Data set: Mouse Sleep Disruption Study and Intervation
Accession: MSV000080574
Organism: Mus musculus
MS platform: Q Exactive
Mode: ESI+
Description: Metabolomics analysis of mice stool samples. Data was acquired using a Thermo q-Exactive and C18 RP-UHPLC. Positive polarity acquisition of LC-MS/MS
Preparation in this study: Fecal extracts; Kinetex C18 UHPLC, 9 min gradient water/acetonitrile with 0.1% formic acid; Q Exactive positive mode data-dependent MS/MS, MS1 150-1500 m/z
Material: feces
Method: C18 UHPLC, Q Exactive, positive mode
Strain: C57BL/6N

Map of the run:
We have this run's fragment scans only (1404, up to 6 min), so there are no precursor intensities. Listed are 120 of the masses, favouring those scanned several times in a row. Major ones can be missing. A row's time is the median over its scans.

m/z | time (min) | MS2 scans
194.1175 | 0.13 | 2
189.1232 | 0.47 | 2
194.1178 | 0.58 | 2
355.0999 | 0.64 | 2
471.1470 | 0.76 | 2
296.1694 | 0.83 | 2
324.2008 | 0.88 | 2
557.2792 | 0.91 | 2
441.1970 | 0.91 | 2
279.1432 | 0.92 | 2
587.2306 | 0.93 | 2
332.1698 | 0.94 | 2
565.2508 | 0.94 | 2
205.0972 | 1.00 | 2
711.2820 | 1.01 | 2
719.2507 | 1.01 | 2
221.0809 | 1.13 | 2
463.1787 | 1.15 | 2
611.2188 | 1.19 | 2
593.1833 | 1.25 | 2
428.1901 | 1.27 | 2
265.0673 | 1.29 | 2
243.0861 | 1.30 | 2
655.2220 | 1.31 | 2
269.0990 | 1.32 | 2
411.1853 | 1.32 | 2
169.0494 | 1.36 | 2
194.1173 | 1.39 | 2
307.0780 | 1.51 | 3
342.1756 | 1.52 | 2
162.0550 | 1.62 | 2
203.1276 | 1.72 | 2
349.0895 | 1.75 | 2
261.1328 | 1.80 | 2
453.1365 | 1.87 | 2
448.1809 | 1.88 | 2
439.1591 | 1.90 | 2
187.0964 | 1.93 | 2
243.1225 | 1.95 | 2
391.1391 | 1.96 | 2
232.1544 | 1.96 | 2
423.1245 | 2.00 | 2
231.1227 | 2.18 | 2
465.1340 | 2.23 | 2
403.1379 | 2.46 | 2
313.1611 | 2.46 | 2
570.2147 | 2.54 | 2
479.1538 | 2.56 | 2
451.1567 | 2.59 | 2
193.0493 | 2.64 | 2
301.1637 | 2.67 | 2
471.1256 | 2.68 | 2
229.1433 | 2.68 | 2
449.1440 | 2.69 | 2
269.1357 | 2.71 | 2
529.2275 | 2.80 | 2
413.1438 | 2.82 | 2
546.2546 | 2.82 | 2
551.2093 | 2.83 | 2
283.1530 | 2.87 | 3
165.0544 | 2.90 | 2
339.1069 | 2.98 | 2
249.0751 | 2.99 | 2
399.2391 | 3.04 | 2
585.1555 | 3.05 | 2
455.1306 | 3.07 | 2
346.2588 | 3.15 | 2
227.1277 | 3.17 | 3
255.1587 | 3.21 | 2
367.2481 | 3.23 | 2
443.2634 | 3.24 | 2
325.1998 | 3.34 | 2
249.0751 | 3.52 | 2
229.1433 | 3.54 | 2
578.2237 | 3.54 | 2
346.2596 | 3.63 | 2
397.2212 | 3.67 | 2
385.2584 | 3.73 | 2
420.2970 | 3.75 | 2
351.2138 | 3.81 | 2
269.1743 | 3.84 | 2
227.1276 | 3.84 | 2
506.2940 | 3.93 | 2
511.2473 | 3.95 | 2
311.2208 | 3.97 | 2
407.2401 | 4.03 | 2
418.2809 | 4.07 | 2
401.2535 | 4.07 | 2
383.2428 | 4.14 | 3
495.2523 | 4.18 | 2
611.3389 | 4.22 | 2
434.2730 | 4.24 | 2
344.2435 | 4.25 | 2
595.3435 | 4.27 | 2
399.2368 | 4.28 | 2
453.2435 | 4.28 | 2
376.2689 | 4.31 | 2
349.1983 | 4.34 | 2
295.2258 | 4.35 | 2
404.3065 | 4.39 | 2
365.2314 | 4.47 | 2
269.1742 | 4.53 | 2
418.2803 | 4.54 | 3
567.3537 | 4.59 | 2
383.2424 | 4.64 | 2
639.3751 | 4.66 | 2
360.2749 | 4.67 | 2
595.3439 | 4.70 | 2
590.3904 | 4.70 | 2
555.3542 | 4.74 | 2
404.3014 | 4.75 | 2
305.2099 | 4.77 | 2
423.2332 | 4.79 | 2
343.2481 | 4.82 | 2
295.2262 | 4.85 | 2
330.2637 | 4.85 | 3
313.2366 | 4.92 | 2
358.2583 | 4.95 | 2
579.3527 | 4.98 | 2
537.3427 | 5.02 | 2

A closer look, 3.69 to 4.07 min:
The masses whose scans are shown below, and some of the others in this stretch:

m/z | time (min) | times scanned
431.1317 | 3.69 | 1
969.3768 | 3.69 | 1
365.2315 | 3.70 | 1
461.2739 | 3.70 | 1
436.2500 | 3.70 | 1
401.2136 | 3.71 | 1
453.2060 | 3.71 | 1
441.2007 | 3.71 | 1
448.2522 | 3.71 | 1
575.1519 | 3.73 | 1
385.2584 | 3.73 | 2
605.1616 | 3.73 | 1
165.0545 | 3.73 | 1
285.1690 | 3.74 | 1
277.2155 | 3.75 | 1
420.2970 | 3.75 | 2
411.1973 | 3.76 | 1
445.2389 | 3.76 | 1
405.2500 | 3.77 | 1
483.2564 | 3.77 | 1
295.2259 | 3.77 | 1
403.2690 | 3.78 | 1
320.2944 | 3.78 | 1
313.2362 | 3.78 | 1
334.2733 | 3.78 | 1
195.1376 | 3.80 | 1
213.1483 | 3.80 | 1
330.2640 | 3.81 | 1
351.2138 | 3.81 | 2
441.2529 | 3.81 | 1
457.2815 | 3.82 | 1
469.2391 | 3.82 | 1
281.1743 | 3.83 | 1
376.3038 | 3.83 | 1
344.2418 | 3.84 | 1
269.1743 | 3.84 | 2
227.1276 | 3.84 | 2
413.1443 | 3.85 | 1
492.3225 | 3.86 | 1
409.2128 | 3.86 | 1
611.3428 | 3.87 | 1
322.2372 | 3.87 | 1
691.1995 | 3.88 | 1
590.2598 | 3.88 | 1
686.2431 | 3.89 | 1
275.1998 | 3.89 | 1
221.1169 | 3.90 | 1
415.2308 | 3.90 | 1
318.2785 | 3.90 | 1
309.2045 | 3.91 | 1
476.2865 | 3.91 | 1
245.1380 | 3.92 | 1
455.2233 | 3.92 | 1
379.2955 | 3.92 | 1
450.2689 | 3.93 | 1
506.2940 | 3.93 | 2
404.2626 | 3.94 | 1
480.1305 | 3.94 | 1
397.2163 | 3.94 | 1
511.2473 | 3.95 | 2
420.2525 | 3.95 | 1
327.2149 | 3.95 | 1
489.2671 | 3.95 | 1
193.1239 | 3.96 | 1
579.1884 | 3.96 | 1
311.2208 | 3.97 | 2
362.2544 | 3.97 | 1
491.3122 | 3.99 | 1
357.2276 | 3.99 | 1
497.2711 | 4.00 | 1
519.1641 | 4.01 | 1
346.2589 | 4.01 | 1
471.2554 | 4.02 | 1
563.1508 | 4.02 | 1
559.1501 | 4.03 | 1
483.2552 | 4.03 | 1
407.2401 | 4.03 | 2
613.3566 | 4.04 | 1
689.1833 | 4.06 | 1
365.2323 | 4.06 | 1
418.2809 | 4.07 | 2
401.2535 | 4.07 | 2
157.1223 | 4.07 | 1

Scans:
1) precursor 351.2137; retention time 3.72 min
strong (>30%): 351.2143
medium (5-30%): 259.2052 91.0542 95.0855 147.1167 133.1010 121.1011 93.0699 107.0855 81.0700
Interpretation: C18H32NaO5+; most likely C18H32O5 as [M+Na]+. No structure assigned. (p = 0.84).
Peaks: 351.2143 = C18H32NaO5+ (precursor); 259.2052 = C18H27O+; 147.1167 = C11H15+; 133.1010 = C10H13+; 121.1011 = C9H13+; 107.0855 = C8H11+; 95.0855 = C7H11+; 93.0699 = C7H9+; 91.0542 = C7H7+; 81.0700 = C6H9+

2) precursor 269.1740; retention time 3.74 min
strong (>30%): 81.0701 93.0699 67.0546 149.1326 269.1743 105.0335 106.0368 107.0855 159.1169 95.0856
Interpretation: Composition C15H25O4+; not identified further. (p = 1.00).
Peaks: 269.1743 = C15H25O4+ (precursor); 159.1169 = C12H15+; 149.1326 = C11H17+; 107.0855 = C8H11+; 105.0335 = C7H5O+; 95.0856 = C7H11+; 93.0699 = C7H9+; 81.0701 = C6H9+; 67.0546 = C5H7+

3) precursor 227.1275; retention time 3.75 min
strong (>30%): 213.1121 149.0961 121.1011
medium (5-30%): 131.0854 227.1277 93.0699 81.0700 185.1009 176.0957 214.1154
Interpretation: Composition C12H19O4+; not identified further. Possibly formed in the source. (p = 1.00).
Peaks: 227.1277 = C12H19O4+ (precursor); 213.1121 = C11H17O4+; 149.0961 = C10H13O+; 131.0854 = C10H11+; 121.1011 = C9H13+; 93.0699 = C7H9+; 81.0700 = C6H9+

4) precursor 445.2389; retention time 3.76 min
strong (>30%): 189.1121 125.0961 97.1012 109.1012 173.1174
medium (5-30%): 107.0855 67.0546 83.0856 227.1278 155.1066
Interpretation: Fragments with one fitting formula: 173.1174 C9H17O3+, 109.1012 C8H13+, 107.0855 C8H11+, 97.1012 C7H13+, 83.0856 C6H11+, 67.0546 C5H7+. Candidate ion formulas, none certain: C29H33O4+, score 0.18.

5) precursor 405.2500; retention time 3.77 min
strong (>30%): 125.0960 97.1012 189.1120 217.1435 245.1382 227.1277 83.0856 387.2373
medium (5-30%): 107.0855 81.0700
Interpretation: Ion formula probably C20H37O8+.
Peaks: 387.2373 = C20H35O7+; 245.1382 = C12H21O5+; 227.1277 = C12H19O4+; 217.1435 = C11H21O4+; 189.1120 = C9H17O4+; 125.0960 = C8H13O+; 107.0855 = C8H11+; 97.1012 = C7H13+; 83.0856 = C6H11+; 81.0700 = C6H9+

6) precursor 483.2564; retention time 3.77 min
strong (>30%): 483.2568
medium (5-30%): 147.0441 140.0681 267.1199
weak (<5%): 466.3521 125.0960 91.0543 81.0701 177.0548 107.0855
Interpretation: Fragments with one fitting formula: 107.0855 C8H11+, 91.0543 C7H7+, 81.0701 C6H9+. Often a marker: 91.0543 (benzyl or tropylium); isomers are possible.

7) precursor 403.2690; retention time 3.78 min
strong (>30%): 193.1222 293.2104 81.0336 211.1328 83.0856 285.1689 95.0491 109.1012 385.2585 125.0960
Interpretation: Tentatively the lipid MG 18:2;O3 (C21H38O7, [M+H]+). (p = 0.85).
Peaks: 385.2585 = C21H37O6+; 293.2104 = C18H29O3+; 285.1689 = C15H25O5+; 211.1328 = C12H19O3+; 193.1222 = C12H17O2+; 125.0960 = C8H13O+; 109.1012 = C8H13+; 95.0491 = C6H7O+; 83.0856 = C6H11+; 81.0336 = C5H5O+

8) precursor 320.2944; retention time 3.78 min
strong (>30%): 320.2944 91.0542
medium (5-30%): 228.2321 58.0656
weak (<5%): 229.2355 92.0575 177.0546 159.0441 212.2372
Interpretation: C21H38NO+; most likely C21H38NO as [M]+. No structure assigned. (p = 0.95).
Possible structures for C21H38NO [M]+ (probability): 0.48 benzyl-(12-hydroxydodecyl)-dimethylazanium, C[N+](C)(CCCCCCCCCCCCO)Cc1ccccc1; 0.12 benzyl-(2-hydroxydodecyl)-dimethylazanium, CCCCCCCCCCC(O)C[N+](C)(C)Cc1ccccc1; 0.10 benzyl-(11-hydroxydodecyl)-dimethylazanium, CC(O)CCCCCCCCCC[N+](C)(C)Cc1ccccc1; 0.30 none of these
Peaks: 320.2944 = C21H38NO+ (precursor); 228.2321 = C14H30NO+; 91.0542 = C7H7+; 58.0656 = C3H8N+

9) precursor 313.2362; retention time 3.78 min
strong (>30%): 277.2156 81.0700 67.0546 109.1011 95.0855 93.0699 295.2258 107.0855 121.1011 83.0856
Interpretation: Composition C18H33O4+; not identified further. (p = 1.00).
Peaks: 295.2258 = C18H31O3+; 277.2156 = C18H29O2+; 121.1011 = C9H13+; 109.1011 = C8H13+; 107.0855 = C8H11+; 95.0855 = C7H11+; 93.0699 = C7H9+; 83.0856 = C6H11+; 81.0700 = C6H9+; 67.0546 = C5H7+

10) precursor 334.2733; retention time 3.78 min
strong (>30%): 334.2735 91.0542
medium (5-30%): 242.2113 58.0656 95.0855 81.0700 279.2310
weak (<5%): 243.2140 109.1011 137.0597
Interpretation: C21H36NO2+; most likely C21H36NO2 as [M]+. No structure assigned. (p = 0.91).
Possible structures for C21H36NO2 [M]+ (probability): 0.22 C[N+](C)(CCCCCCCCCCCC(=O)O)Cc1ccccc1 (in silico); 0.78 none of these
Peaks: 334.2735 = C21H36NO2+ (precursor); 279.2310 = C18H31O2+; 242.2113 = C14H28NO2+; 137.0597 = C8H9O2+; 109.1011 = C8H13+; 95.0855 = C7H11+; 91.0542 = C7H7+; 81.0700 = C6H9+; 58.0656 = C3H8N+

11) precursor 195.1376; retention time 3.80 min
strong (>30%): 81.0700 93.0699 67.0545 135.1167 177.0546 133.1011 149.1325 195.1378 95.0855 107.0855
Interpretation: Composition C12H19O2+; not identified further. (p = 1.00).
Peaks: 195.1378 = C12H19O2+ (precursor); 149.1325 = C11H17+; 135.1167 = C10H15+; 133.1011 = C10H13+; 107.0855 = C8H11+; 95.0855 = C7H11+; 93.0699 = C7H9+; 81.0700 = C6H9+; 67.0545 = C5H7+

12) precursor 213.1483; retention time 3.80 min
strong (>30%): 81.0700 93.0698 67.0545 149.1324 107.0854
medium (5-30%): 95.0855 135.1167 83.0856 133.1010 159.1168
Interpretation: Composition C12H21O3+; not identified further. (p = 1.00).
Peaks: 159.1168 = C12H15+; 149.1324 = C11H17+; 135.1167 = C10H15+; 133.1010 = C10H13+; 107.0854 = C8H11+; 95.0855 = C7H11+; 93.0698 = C7H9+; 83.0856 = C6H11+; 81.0700 = C6H9+; 67.0545 = C5H7+

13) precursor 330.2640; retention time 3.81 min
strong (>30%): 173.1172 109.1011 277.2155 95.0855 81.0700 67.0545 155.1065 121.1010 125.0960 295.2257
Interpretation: C18H36NO4+; most likely C18H32O4 as [M+NH4]+. No structure assigned. (p = 0.97).
Peaks: 295.2257 = C18H31O3+; 277.2155 = C18H29O2+; 173.1172 = C9H17O3+; 155.1065 = C9H15O2+; 125.0960 = C8H13O+; 121.1010 = C9H13+; 109.1011 = C8H13+; 95.0855 = C7H11+; 81.0700 = C6H9+; 67.0545 = C5H7+

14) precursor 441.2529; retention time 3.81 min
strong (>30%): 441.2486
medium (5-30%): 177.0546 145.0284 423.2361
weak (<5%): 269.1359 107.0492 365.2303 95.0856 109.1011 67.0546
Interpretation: Fragments with one fitting formula: 109.1011 C8H13+, 107.0492 C7H7O+, 95.0856 C7H11+, 67.0546 C5H7+.

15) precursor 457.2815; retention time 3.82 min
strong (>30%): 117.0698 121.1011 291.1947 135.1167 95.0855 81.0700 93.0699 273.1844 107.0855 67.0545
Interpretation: Fragments with one fitting formula: 135.1167 C10H15+, 121.1011 C9H13+, 117.0698 C9H9+, 107.0855 C8H11+, 95.0855 C7H11+, 93.0699 C7H9+, 81.0700 C6H9+, 67.0545 C5H7+. Candidate ion formulas, none certain: C24H41O8+, score 0.10.

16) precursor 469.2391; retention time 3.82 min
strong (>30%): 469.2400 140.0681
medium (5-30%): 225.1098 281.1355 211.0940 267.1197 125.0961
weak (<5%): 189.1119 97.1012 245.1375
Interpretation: Fragments with one fitting formula: 97.1012 C7H13+.

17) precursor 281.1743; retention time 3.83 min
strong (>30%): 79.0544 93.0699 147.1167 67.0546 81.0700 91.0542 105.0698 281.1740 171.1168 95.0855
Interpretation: Composition C16H25O4+; not identified further. (p = 1.00).
Peaks: 281.1740 = C16H25O4+ (precursor); 171.1168 = C13H15+; 147.1167 = C11H15+; 105.0698 = C8H9+; 95.0855 = C7H11+; 93.0699 = C7H9+; 91.0542 = C7H7+; 81.0700 = C6H9+; 79.0544 = C6H7+; 67.0546 = C5H7+

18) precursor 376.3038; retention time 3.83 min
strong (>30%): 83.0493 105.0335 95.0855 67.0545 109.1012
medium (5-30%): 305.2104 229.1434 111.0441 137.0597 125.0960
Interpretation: Ion formula probably C20H42NO5+. A better scan would help confirm this. (p = 0.69).
Peaks: 137.0597 = C8H9O2+; 125.0960 = C8H13O+; 111.0441 = C6H7O2+; 109.1012 = C8H13+; 105.0335 = C7H5O+; 95.0855 = C7H11+; 83.0493 = C5H7O+; 67.0545 = C5H7+

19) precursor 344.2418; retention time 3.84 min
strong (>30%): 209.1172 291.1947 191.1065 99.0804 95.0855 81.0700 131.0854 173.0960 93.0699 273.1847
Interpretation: C18H34NO5+; most likely C18H30O5 as [M+NH4]+. No structure assigned. (p = 0.76).
Peaks: 291.1947 = C18H27O3+; 273.1847 = C18H25O2+; 173.0960 = C12H13O+; 131.0854 = C10H11+; 99.0804 = C6H11O+; 95.0855 = C7H11+; 93.0699 = C7H9+; 81.0700 = C6H9+

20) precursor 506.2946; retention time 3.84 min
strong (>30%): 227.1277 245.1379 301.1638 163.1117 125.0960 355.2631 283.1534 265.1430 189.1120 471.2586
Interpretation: Ion formula probably C24H44NO10+. (p = 0.88).
Peaks: 471.2586 = C24H39O9+; 301.1638 = C15H25O6+; 283.1534 = C15H23O5+; 265.1430 = C15H21O4+; 245.1379 = C12H21O5+; 227.1277 = C12H19O4+; 189.1120 = C9H17O4+; 163.1117 = C11H15O+; 125.0960 = C8H13O+

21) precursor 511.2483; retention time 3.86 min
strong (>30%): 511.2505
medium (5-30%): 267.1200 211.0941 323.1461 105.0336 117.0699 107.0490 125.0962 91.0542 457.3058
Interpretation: Ion formula probably C24H40NaO10+. Another ion of the same compound would help confirm this. (p = 0.75).
Peaks: 511.2505 = C24H40NaO10+ (precursor); 323.1461 = C15H24NaO6+; 267.1200 = C12H20NaO5+; 211.0941 = C9H16NaO4+; 125.0962 = C8H13O+; 117.0699 = C9H9+; 107.0490 = C7H7O+; 105.0336 = C7H5O+; 91.0542 = C7H7+

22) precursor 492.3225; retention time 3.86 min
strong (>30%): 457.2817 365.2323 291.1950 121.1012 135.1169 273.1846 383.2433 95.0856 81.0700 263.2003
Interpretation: Fragments with one fitting formula: 135.1169 C10H15+, 121.1012 C9H13+, 95.0856 C7H11+, 81.0700 C6H9+.

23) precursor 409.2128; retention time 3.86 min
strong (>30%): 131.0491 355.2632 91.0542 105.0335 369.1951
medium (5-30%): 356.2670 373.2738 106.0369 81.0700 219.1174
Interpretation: Fragments with one fitting formula: 91.0542 C7H7+, 81.0700 C6H9+. Often a marker: 91.0542 (benzyl or tropylium); isomers are possible.

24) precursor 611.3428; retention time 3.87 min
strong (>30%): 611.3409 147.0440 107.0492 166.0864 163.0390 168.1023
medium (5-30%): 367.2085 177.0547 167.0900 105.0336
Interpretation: Fragments with one fitting formula: 107.0492 C7H7O+.

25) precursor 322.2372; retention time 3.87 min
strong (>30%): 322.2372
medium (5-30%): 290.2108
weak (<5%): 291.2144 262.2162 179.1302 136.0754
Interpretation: [M+H]+ of C19H31NO3; a weak lead is methyl 12-(5-hydroxy-6-methyl-2-pyridinyl)dodecanoate, COC(=O)CCCCCCCCCCCc1ccc(O)c(C)n1 or something close to it. (p = 0.50).
Possible structures for C19H31NO3 [M+H]+ (probability): 0.27 methyl 12-(5-hydroxy-6-methyl-2-pyridinyl)dodecanoate, COC(=O)CCCCCCCCCCCc1ccc(O)c(C)n1; 0.73 none of these
Peaks: 322.2372 = C19H32NO3+ (precursor); 290.2108 = C18H28NO2+; 262.2162 = C17H28NO+

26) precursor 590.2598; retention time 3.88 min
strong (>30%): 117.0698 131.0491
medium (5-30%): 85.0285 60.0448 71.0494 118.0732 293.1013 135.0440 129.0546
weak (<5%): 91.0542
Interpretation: Fragments with one fitting formula: 117.0698 C9H9+, 85.0285 C4H5O2+, 71.0494 C4H7O+, 60.0448 C2H6NO+.

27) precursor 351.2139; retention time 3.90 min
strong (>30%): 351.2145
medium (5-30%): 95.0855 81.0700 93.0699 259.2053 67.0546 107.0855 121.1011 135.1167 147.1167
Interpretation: C18H32NaO5+; most likely C18H32O5 as [M+Na]+. No structure assigned. A better scan would help confirm this. (p = 0.91).
Peaks: 351.2145 = C18H32NaO5+ (precursor); 259.2053 = C18H27O+; 147.1167 = C11H15+; 135.1167 = C10H15+; 121.1011 = C9H13+; 107.0855 = C8H11+; 95.0855 = C7H11+; 93.0699 = C7H9+; 81.0700 = C6H9+; 67.0546 = C5H7+

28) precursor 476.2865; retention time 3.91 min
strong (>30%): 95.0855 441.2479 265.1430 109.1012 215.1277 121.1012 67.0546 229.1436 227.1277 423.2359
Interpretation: Losses from the precursor: H2O + NH3 to 441.2479. Fragments with one fitting formula: 121.1012 C9H13+, 109.1012 C8H13+, 95.0855 C7H11+, 67.0546 C5H7+. Candidate ion formulas, none certain: C23H42NO9+, score 0.37.

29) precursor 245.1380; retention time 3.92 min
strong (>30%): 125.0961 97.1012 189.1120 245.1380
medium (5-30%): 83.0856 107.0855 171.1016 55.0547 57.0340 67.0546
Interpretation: Composition C12H21O5+; not identified further. (p = 1.00).
Peaks: 245.1380 = C12H21O5+ (precursor); 189.1120 = C9H17O4+; 171.1016 = C9H15O3+; 125.0961 = C8H13O+; 107.0855 = C8H11+; 97.1012 = C7H13+; 83.0856 = C6H11+; 67.0546 = C5H7+; 57.0340 = C3H5O+; 55.0547 = C4H7+

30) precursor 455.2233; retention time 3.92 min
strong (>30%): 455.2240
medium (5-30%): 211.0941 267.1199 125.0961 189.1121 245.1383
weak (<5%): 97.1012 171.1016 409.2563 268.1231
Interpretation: Ion formula probably C21H36NaO9+.
Peaks: 455.2240 = C21H36NaO9+ (precursor); 267.1199 = C12H20NaO5+; 245.1383 = C12H21O5+; 211.0941 = C9H16NaO4+; 189.1121 = C9H17O4+; 171.1016 = C9H15O3+; 125.0961 = C8H13O+; 97.1012 = C7H13+

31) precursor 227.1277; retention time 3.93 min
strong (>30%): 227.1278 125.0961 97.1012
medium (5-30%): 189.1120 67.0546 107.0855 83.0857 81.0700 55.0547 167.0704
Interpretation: Composition C12H19O4+; not identified further. Possibly formed in the source. (p = 1.00).
Peaks: 227.1278 = C12H19O4+ (precursor); 189.1120 = C9H17O4+; 167.0704 = C9H11O3+; 125.0961 = C8H13O+; 107.0855 = C8H11+; 97.1012 = C7H13+; 83.0857 = C6H11+; 81.0700 = C6H9+; 67.0546 = C5H7+; 55.0547 = C4H7+

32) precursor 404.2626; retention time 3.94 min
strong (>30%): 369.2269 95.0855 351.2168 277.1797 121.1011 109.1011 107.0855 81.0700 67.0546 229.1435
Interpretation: C20H38NO7+; most likely C20H34O7 as [M+NH4]+. No structure assigned. (p = 0.79).
Peaks: 369.2269 = C20H33O6+; 351.2168 = C20H31O5+; 277.1797 = C17H25O3+; 229.1435 = C12H21O4+; 121.1011 = C9H13+; 109.1011 = C8H13+; 107.0855 = C8H11+; 95.0855 = C7H11+; 81.0700 = C6H9+; 67.0546 = C5H7+

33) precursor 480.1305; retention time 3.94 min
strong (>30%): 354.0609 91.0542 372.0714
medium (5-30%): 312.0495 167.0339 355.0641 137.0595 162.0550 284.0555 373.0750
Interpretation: Fragments with one fitting formula: 91.0542 C7H7+. Often a marker: 91.0542 (benzyl or tropylium); isomers are possible.

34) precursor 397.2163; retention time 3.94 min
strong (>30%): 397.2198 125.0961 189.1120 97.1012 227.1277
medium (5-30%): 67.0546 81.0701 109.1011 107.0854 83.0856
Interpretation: Fragments with one fitting formula: 109.1011 C8H13+, 107.0854 C8H11+, 97.1012 C7H13+, 83.0856 C6H11+, 81.0701 C6H9+, 67.0546 C5H7+.

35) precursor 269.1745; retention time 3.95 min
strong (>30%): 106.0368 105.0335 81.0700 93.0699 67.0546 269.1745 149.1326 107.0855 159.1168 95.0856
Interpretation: Composition C15H25O4+; not identified further. (p = 1.00).
Peaks: 269.1745 = C15H25O4+ (precursor); 159.1168 = C12H15+; 149.1326 = C11H17+; 107.0855 = C8H11+; 105.0335 = C7H5O+; 95.0856 = C7H11+; 93.0699 = C7H9+; 81.0700 = C6H9+; 67.0546 = C5H7+

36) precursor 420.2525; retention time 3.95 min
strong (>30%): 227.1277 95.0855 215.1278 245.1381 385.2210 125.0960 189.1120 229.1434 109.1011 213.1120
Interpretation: Fragments with one fitting formula: 109.1011 C8H13+, 95.0855 C7H11+.

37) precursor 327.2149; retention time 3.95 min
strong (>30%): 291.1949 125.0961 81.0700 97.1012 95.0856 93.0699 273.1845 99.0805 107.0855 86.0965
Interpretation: Losses from the precursor: 2 H2O to 291.1949, 3 H2O to 273.1845. Fragments with one fitting formula: 107.0855 C8H11+, 97.1012 C7H13+, 95.0856 C7H11+, 93.0699 C7H9+, 86.0965 C5H12N+, 81.0700 C6H9+. Often a marker: 86.0965 (leucine or isoleucine immonium); isomers are possible.

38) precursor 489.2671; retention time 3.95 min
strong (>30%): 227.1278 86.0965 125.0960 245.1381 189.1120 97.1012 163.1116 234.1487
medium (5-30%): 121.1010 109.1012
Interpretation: The ion at 245.1381 would be the monomer if this is a proton-bound dimer. Fragments with one fitting formula: 121.1010 C9H13+, 109.1012 C8H13+, 97.1012 C7H13+, 86.0965 C5H12N+. Often a marker: 86.0965 (leucine or isoleucine immonium); isomers are possible.

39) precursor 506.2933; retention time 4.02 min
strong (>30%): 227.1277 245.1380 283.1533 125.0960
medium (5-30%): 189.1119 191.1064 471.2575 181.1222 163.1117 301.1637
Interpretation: Ion formula probably C24H44NO10+. (p = 0.88).
Peaks: 471.2575 = C24H39O9+; 301.1637 = C15H25O6+; 283.1533 = C15H23O5+; 245.1380 = C12H21O5+; 227.1277 = C12H19O4+; 191.1064 = C12H15O2+; 189.1119 = C9H17O4+; 181.1222 = C11H17O2+; 163.1117 = C11H15O+; 125.0960 = C8H13O+

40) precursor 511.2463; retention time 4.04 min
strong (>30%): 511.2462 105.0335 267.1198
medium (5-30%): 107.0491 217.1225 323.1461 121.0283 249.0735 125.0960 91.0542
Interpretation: Fragments with one fitting formula: 91.0542 C7H7+. Candidate ion formulas, none certain: C25H39N2O7S+, score 0.14.

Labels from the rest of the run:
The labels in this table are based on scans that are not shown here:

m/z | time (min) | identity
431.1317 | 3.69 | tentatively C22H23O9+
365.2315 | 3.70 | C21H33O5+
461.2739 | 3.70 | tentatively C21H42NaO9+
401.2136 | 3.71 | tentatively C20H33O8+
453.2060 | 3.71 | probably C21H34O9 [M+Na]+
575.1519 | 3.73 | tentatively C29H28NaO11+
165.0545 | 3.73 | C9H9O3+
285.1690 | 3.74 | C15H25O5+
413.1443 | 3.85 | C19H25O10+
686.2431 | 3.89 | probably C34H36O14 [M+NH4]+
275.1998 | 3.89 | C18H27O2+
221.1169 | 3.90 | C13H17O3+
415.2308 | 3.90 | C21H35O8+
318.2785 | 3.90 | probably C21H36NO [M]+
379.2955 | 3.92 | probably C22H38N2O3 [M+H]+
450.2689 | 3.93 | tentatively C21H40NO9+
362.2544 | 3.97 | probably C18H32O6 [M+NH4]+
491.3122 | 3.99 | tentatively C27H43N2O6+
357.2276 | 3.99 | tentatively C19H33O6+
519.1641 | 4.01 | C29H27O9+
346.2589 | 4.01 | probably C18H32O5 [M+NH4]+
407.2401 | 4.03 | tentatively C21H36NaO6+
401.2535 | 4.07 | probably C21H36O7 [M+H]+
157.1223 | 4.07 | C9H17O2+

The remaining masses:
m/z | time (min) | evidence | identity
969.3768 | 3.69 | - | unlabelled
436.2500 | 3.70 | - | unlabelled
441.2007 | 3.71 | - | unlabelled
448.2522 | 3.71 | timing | probably [M+NH4]+ of the molecule that gives 453.2060 (C21H34O9)
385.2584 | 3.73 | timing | probably [M+H-H2O]+ of the molecule that gives 403.2690 (tentatively MG 18:2;O3)
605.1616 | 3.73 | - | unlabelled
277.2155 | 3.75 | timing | probably [M+H-2H2O]+ of the molecule that gives 330.2640 (C18H32O4)
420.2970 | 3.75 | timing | probably [M+NH4]+ of the molecule that gives 403.2690 (tentatively MG 18:2;O3)
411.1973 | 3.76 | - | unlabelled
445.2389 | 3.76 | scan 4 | unlabelled
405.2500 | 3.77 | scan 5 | tentatively C20H37O8+
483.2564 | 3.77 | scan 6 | unlabelled
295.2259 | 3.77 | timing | probably [M+H-H2O]+ of the molecule that gives 330.2640 (C18H32O4)
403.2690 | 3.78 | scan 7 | tentatively MG 18:2;O3, C21H38O7 [M+H]+
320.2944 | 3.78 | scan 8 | probably C21H38NO [M]+
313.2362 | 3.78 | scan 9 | C18H33O4+
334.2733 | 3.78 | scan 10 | probably C21H36NO2 [M]+
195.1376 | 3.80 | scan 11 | C12H19O2+
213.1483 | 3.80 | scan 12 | C12H21O3+
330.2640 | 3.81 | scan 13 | probably C18H32O4 [M+NH4]+
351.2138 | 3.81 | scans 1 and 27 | probably C18H32O5 [M+Na]+
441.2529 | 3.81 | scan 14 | unlabelled
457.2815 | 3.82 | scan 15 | unlabelled
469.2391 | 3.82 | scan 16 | unlabelled
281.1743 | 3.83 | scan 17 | C16H25O4+
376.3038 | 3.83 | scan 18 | tentatively C20H42NO5+
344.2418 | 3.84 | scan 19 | probably C18H30O5 [M+NH4]+
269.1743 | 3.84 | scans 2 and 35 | C15H25O4+
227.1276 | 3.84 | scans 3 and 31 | C12H19O4+
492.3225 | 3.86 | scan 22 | unlabelled
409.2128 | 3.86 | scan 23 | unlabelled
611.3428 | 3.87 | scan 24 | unlabelled
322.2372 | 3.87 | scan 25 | tentatively methyl 12-(5-hydroxy-6-methyl-2-pyridinyl)dodecanoate or an isomer, C19H31NO3 [M+H]+
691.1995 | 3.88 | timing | probably [M+Na]+ of the molecule that gives 686.2431 (C34H36O14)
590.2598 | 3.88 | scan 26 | unlabelled
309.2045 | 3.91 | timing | probably [M+H-H2O]+ of the molecule that gives 344.2418 (C18H30O5)
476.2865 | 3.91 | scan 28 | unlabelled
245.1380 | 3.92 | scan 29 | C12H21O5+
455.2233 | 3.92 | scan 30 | tentatively C21H36NaO9+
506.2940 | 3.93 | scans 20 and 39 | tentatively C24H44NO10+
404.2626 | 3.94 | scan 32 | probably C20H34O7 [M+NH4]+
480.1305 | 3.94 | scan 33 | unlabelled
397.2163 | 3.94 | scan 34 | unlabelled
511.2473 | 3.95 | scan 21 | tentatively C24H40NaO10+
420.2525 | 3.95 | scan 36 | unlabelled
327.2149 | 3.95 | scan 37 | unlabelled
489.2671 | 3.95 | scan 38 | unlabelled
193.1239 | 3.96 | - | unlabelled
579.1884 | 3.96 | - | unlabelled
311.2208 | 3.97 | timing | probably [M+H-H2O]+ of the molecule that gives 346.2589 (C18H32O5)
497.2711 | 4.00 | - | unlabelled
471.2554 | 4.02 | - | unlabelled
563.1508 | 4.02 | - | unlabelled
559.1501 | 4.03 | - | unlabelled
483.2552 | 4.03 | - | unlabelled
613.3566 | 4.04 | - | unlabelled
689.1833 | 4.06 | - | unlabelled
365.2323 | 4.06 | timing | probably [M+H-2H2O]+ of the molecule that gives 401.2535 (C21H36O7)
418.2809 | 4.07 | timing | probably [M+NH4]+ of the molecule that gives 401.2535 (C21H36O7)

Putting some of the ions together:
- At 3.71 min, 2 masses probably come from one molecule, C21H34O9: 453.2060 [M+Na]+ and 448.2522 [M+NH4]+.
- At 3.78 min, 3 masses probably come from one molecule, tentatively MG 18:2;O3 (C21H38O7): 403.2690 [M+H]+, 420.2970 [M+NH4]+ and 385.2584 [M+H-H2O]+.
- At 3.81 min, 3 masses probably come from one molecule, C18H32O4: 330.2640 [M+NH4]+, 295.2259 [M+H-H2O]+ and 277.2155 [M+H-2H2O]+.
- At 3.84 min, 2 masses probably come from one molecule, C18H30O5: 344.2418 [M+NH4]+ and 309.2045 [M+H-H2O]+.
- At 3.89 min, 2 masses probably come from one molecule, C34H36O14: 686.2431 [M+NH4]+ and 691.1995 [M+Na]+.
- At 4.01 min, 2 masses probably come from one molecule, C18H32O5: 346.2589 [M+NH4]+ and 311.2208 [M+H-H2O]+.
- At 4.07 min, 3 masses probably come from one molecule, C21H36O7: 401.2535 [M+H]+, 418.2809 [M+NH4]+ and 365.2323 [M+H-2H2O]+.